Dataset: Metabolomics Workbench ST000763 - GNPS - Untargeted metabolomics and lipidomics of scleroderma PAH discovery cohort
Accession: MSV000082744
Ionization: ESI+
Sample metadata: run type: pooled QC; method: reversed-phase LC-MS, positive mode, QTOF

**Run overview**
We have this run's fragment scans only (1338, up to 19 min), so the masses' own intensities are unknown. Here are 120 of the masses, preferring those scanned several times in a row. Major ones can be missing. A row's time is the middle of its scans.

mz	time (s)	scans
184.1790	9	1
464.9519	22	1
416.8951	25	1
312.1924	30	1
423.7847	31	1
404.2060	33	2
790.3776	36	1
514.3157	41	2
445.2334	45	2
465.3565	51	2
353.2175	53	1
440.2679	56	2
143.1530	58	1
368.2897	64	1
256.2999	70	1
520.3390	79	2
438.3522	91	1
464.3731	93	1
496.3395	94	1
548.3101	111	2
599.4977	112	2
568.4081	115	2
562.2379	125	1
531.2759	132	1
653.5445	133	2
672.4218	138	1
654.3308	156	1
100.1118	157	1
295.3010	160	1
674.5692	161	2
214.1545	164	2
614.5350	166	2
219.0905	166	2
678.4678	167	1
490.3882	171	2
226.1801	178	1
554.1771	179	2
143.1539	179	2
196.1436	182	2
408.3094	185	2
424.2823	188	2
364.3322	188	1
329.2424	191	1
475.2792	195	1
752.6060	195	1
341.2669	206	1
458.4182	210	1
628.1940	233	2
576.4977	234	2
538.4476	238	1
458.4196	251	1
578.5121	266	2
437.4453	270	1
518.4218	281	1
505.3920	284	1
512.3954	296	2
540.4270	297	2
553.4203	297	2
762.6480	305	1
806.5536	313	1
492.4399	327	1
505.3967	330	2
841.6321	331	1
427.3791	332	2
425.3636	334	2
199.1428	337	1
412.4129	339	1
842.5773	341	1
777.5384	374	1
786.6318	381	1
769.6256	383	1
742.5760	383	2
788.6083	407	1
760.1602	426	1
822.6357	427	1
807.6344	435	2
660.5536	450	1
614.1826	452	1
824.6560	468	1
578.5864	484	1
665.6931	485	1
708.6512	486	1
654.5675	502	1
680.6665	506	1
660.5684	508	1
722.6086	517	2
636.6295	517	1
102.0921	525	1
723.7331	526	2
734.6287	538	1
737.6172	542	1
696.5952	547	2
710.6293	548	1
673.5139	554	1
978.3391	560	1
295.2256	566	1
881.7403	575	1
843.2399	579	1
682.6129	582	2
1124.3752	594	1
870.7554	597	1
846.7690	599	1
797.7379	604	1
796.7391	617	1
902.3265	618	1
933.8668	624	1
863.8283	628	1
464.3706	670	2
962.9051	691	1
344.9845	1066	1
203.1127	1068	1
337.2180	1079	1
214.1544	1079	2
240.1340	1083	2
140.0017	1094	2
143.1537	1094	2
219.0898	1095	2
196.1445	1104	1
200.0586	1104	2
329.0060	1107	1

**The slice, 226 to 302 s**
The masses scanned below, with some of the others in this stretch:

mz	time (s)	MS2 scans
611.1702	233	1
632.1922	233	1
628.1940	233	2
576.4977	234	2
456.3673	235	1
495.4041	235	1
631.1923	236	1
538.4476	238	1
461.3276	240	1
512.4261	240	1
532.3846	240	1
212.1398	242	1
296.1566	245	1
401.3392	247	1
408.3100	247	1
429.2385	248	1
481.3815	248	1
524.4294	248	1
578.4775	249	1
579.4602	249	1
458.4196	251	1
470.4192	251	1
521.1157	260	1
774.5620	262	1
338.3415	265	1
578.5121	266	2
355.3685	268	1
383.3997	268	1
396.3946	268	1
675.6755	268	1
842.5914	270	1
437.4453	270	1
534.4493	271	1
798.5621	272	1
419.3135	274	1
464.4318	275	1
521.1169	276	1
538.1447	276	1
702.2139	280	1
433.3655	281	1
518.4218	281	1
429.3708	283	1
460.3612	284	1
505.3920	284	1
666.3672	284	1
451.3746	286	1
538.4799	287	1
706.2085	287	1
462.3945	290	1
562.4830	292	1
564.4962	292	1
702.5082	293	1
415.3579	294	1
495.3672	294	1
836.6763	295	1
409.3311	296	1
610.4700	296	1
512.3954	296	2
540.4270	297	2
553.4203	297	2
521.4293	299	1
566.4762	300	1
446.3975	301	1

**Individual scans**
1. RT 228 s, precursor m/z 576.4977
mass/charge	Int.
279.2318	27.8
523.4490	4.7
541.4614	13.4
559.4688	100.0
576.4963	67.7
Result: Tentative composition C36H66NO4+. A better scan would help confirm this.

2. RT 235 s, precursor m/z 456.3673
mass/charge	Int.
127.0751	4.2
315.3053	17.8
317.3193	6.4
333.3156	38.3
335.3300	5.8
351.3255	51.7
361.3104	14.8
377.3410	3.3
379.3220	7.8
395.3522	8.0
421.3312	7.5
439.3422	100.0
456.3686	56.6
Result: Ion C26H50NO5+, likely [M+NH4]+ of C26H46O5; structure open. Likely class: Fatty Acyls.
Possible structures for C26H46O5 [M+NH4]+ (probability): CCCCCCCCCCCCCCCCCC=C1CC(CO)(COC(C)=O)OC1=O 0.46; none of these 0.54
Peak formulas, by exact mass: 127.0751 = C7H11O2+; 315.3053 = C23H39+; 317.3193 = C23H41+ (C3H9NO5 lost); 333.3156 = C23H41O+ (C3H9NO4 lost); 335.3300 = C23H43O+ (C3H7NO4 lost); 351.3255 = C23H43O2+ (C3H7NO3 lost); 361.3104 = C24H41O2+; 379.3220 = C24H43O3+ (C2H7NO2 lost); 395.3522 = C25H47O3+ (CH3NO2 lost); 421.3312 = C26H45O4+ (H2O + NH3 lost); 439.3422 = C26H47O5+ (NH3 lost); 456.3686 = C26H50NO5+ (precursor)

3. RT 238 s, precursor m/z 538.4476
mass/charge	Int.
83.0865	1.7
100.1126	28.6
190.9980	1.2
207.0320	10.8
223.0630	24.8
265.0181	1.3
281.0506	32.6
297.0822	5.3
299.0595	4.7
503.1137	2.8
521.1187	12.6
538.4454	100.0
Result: By mass alone: 100.1126 C6H14N+, 83.0865 C6H11+. No formula scored well. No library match.

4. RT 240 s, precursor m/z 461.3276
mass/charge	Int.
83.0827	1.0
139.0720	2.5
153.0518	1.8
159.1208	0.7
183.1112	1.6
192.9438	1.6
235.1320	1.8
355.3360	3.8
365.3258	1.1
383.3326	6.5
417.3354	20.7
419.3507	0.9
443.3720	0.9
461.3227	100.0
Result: Tentative formulas, best first: C28H45O5+ 0.38. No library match.

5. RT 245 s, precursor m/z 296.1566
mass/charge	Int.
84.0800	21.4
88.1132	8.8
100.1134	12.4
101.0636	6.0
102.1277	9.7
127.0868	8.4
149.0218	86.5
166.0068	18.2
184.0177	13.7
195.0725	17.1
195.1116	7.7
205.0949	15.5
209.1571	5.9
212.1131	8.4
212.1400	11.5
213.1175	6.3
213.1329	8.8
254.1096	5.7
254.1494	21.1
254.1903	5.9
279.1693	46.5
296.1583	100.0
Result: By mass alone: 102.1277 C6H16N+, 84.0800 C5H10N+. Possible markers: 84.0800 (lysine or pipecolate immonium). No formula scored well. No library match.

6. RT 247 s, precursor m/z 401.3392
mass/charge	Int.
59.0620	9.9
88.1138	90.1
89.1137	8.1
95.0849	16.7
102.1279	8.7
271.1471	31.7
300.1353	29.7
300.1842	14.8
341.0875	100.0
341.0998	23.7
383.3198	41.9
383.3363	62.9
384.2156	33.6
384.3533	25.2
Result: By mass alone: 102.1279 C6H16N+, 95.0849 C7H11+. No formula scored well. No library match.

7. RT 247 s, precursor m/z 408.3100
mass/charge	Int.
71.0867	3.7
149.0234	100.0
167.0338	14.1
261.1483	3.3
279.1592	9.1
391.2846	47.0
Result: Ion C24H42NO4+, likely [M+NH4]+ of C24H38O4; structure open. Likely class: Benzene and substituted derivatives.
Peak formulas, by exact mass: 149.0234 = C8H5O3+; 167.0338 = C8H7O4+; 279.1592 = C16H23O4+ (C8H19N lost); 391.2846 = C24H39O4+ (NH3 lost)

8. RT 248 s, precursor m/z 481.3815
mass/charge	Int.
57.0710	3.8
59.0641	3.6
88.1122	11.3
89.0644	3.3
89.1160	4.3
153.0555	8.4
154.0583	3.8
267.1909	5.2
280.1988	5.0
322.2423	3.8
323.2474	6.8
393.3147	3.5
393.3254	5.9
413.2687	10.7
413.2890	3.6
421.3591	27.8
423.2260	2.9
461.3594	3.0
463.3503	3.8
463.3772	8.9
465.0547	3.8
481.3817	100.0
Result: Precursor loses C2H4O2 to 421.3591. By mass alone: 153.0555 C8H9O3+, 88.1122 C5H14N+. No formula scored well. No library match.

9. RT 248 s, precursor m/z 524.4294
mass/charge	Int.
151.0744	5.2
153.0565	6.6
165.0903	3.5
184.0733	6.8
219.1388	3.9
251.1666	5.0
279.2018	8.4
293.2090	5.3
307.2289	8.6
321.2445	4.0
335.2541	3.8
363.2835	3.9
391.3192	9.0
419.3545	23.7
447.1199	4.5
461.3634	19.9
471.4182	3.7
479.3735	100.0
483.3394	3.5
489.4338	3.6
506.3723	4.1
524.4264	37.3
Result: Precursor loses C2H7N to 479.3735. Tentative formulas, best first: C31H58NO5+ 0.49. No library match.

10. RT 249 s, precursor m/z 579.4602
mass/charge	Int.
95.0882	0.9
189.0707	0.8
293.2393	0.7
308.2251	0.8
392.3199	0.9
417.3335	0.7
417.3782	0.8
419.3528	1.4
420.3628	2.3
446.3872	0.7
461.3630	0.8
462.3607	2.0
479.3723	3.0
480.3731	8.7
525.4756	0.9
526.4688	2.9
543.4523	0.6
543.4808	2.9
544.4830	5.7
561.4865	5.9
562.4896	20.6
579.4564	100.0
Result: Tentative composition C33H64NaO6+. This ion alone may not settle the call.

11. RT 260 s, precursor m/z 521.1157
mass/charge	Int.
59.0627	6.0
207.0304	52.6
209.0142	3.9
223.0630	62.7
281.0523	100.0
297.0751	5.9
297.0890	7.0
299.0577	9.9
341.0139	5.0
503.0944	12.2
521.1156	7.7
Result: Reads as siloxane background ion.

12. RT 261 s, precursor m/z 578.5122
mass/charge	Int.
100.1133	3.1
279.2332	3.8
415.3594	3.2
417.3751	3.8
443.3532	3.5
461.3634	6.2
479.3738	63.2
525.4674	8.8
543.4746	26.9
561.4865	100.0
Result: Ion C36H68NO4+, likely [M+NH4]+ of C36H64O4; structure open. A better scan would help confirm this.
Possible structures for C36H64O4 [M+NH4]+ (probability): CCCCCCC1C=CC(CCCCCCCC(=O)O)C(C=CCCCCCCCC(=O)O)C1CCCCCC 0.24; CCCCCC=CCC1C(CCCCCC)C=CC(CCCCCCCC(=O)O)C1CCCCCCCC(=O)O 0.10; CCCCCC1C=CC(CCCCCCCCC(=O)O)C(C=CCCCCCCCCC(=O)O)C1CCCCC 0.06; none of these 0.60
Peak formulas, by exact mass: 525.4674 = C36H61O2+ (2 H2O + NH3 lost); 543.4746 = C36H63O3+ (H2O + NH3 lost); 561.4865 = C36H65O4+ (NH3 lost)

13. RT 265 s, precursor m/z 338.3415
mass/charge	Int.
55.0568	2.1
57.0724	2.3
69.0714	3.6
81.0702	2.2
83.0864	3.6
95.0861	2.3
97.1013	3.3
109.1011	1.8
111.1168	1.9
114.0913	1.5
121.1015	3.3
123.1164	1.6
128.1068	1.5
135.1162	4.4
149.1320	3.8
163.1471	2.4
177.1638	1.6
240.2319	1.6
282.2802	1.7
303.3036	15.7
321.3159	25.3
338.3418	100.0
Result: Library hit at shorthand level: FA 22:1 amide | C22H43NO | [M+H]+.
Peak formulas, by exact mass: 81.0702 = C6H9+; 83.0864 = C6H11+; 95.0861 = C7H11+; 97.1013 = C7H13+; 109.1011 = C8H13+; 111.1168 = C8H15+; 114.0913 = C6H12NO+; 121.1015 = C9H13+; 123.1164 = C9H15+; 128.1068 = C7H14NO+; 135.1162 = C10H15+; 149.1320 = C11H17+; 177.1638 = C13H21+; 240.2319 = C15H30NO+ (C7H14 lost); 303.3036 = C22H39+ (H2O + NH3 lost); 321.3159 = C22H41O+ (NH3 lost); 338.3418 = C22H44NO+ (precursor)

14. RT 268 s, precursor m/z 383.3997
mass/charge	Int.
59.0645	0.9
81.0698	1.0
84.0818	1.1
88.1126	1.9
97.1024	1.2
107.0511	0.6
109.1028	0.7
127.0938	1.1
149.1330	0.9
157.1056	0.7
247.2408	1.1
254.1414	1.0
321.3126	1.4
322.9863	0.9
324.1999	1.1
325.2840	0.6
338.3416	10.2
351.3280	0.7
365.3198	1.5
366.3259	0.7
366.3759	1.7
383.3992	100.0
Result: Composition C24H51N2O+; not identified further.
Peak formulas, by exact mass: 81.0698 = C6H9+; 84.0818 = C5H10N+; 88.1126 = C5H14N+; 149.1330 = C11H17+; 338.3416 = C22H44NO+ (C2H7N lost); 383.3992 = C24H51N2O+ (precursor)

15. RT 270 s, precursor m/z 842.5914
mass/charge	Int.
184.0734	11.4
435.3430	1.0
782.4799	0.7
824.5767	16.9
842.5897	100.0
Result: Tentative composition C46H85NO10P+.
Peak formulas, by exact mass: 184.0734 = C5H15NO4P+; 824.5767 = C46H83NO9P+ (H2O lost); 842.5897 = C46H85NO10P+ (precursor)

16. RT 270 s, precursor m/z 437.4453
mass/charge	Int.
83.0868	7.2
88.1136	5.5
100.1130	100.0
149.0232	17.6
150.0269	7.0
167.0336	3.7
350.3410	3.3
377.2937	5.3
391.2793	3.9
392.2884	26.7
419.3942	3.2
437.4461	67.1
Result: Ion C28H57N2O+, likely [M+H]+ of C28H56N2O; structure open.
Peak formulas, by exact mass: 100.1130 = C6H14N+; 437.4461 = C28H57N2O+ (precursor)

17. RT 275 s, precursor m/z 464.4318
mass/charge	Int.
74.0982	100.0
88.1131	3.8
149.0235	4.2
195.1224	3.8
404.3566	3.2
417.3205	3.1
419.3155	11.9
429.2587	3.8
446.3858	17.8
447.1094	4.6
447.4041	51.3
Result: Tentative composition C26H58NO5+.

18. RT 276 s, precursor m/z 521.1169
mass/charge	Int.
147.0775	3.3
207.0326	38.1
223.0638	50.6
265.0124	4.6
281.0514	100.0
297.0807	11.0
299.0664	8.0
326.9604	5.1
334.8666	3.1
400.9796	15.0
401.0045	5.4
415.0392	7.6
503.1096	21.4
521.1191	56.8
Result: Reads as siloxane background ion.

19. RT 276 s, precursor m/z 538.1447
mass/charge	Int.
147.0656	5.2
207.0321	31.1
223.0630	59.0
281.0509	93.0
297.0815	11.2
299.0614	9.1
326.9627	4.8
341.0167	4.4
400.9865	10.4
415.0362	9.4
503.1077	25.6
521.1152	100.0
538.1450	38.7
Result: Reads as siloxane background ion.

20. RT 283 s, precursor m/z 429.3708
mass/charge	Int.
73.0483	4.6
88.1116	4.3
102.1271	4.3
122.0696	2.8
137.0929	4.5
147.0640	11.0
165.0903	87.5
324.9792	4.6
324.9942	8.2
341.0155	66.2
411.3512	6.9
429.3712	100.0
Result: Tentative composition C29H49O2+. A better scan would help confirm this.
Peak formulas, by exact mass: 165.0903 = C10H13O2+; 429.3712 = C29H49O2+ (precursor)

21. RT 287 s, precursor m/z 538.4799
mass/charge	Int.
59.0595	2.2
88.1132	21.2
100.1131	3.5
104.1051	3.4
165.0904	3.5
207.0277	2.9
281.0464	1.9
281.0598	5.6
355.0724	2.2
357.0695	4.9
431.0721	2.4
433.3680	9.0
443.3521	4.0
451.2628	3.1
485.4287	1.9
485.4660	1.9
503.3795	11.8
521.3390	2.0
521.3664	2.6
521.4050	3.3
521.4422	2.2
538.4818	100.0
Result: By mass alone: 100.1131 C6H14N+, 59.0595 C2H7N2+. No formula scored well. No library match.

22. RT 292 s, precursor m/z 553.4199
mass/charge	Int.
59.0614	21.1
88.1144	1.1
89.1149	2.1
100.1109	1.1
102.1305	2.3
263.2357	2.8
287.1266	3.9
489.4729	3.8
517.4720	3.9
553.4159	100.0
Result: By mass alone: 59.0614 C2H7N2+. Tentative formulas, best first: C31H57N2O6+ 0.15. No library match.

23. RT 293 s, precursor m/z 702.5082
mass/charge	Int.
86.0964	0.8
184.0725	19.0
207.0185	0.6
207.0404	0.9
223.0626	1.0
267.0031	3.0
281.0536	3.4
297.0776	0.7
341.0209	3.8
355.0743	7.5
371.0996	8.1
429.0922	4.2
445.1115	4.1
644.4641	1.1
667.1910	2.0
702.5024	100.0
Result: phosphatidylcholine; PC 30:2; C38H72NO8P; [M+H]+.
Peak formulas, by exact mass: 184.0725 = C5H15NO4P+; 644.4641 = C35H67NO7P+ (C3H6O lost); 702.5024 = C38H73NO8P+ (precursor)

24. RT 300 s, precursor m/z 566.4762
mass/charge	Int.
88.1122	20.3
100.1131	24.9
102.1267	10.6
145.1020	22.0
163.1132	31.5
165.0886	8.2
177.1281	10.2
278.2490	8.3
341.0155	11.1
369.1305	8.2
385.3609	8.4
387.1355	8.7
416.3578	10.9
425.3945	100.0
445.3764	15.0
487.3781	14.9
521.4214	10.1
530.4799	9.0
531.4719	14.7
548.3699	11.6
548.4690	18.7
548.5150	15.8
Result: By mass alone: 145.1020 C11H13+, 100.1131 C6H14N+, 88.1122 C5H14N+. No formula scored well. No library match.

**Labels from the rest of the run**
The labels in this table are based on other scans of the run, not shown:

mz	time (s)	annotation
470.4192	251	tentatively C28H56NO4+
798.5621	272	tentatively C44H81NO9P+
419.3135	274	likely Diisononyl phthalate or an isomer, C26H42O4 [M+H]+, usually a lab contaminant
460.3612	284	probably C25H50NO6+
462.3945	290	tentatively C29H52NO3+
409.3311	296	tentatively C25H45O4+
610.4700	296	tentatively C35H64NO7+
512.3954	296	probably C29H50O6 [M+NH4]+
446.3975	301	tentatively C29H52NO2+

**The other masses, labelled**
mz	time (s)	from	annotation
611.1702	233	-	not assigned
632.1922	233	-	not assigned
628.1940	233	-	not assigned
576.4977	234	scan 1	tentatively C36H66NO4+
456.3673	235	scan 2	probably C26H46O5 [M+NH4]+
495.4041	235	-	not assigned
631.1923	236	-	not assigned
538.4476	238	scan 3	not assigned
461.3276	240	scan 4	not assigned
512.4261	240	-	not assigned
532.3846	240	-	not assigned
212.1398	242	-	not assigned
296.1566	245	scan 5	not assigned
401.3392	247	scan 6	not assigned
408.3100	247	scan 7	probably C24H38O4 [M+NH4]+
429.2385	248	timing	probably [M+K]+ of the molecule that gives 408.3100 (C24H38O4)
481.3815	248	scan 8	not assigned
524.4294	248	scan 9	not assigned
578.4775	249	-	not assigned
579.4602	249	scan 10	tentatively C33H64NaO6+
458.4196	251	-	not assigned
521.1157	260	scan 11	probably a siloxane background ion
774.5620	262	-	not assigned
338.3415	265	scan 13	putatively FA 22:1 amide, C22H43NO [M+H]+, usually a lab contaminant
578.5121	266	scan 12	probably C36H64O4 [M+NH4]+
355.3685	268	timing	probably [M+NH4]+ of the molecule that gives 338.3415 (putatively FA 22:1 amide), usually a lab contaminant
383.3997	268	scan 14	C24H51N2O+
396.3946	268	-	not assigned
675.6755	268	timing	probably [2M+H]+ of the molecule that gives 338.3415 (putatively FA 22:1 amide), usually a lab contaminant
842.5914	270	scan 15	tentatively C46H85NO10P+
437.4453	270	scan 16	probably C28H56N2O [M+H]+
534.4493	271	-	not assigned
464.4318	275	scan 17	tentatively C26H58NO5+
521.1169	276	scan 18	probably a siloxane background ion
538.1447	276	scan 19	probably a siloxane background ion
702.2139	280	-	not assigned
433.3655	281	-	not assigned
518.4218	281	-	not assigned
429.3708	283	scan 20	tentatively C29H49O2+
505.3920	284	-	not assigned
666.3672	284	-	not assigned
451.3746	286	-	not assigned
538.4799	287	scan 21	not assigned
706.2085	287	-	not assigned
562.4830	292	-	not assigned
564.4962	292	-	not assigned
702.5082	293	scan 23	PC 30:2, C38H72NO8P [M+H]+
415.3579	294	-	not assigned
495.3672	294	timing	probably [M+H]+ of the molecule that gives 512.3954 (C29H50O6)
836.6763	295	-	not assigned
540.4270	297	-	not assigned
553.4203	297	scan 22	not assigned
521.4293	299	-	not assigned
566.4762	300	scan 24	not assigned

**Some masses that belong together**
- At 247 s, 2 masses probably come from one molecule, C24H38O4: 408.3100 [M+NH4]+ and 429.2385 [M+K]+.
- At 265 s, 3 masses probably come from one molecule, putatively FA 22:1 amide (C22H43NO), usually a lab contaminant: 338.3415 [M+H]+, 355.3685 [M+NH4]+ and 675.6755 [2M+H]+.
- At 296 s, 2 masses probably come from one molecule, C29H50O6: 512.3954 [M+NH4]+ and 495.3672 [M+H]+.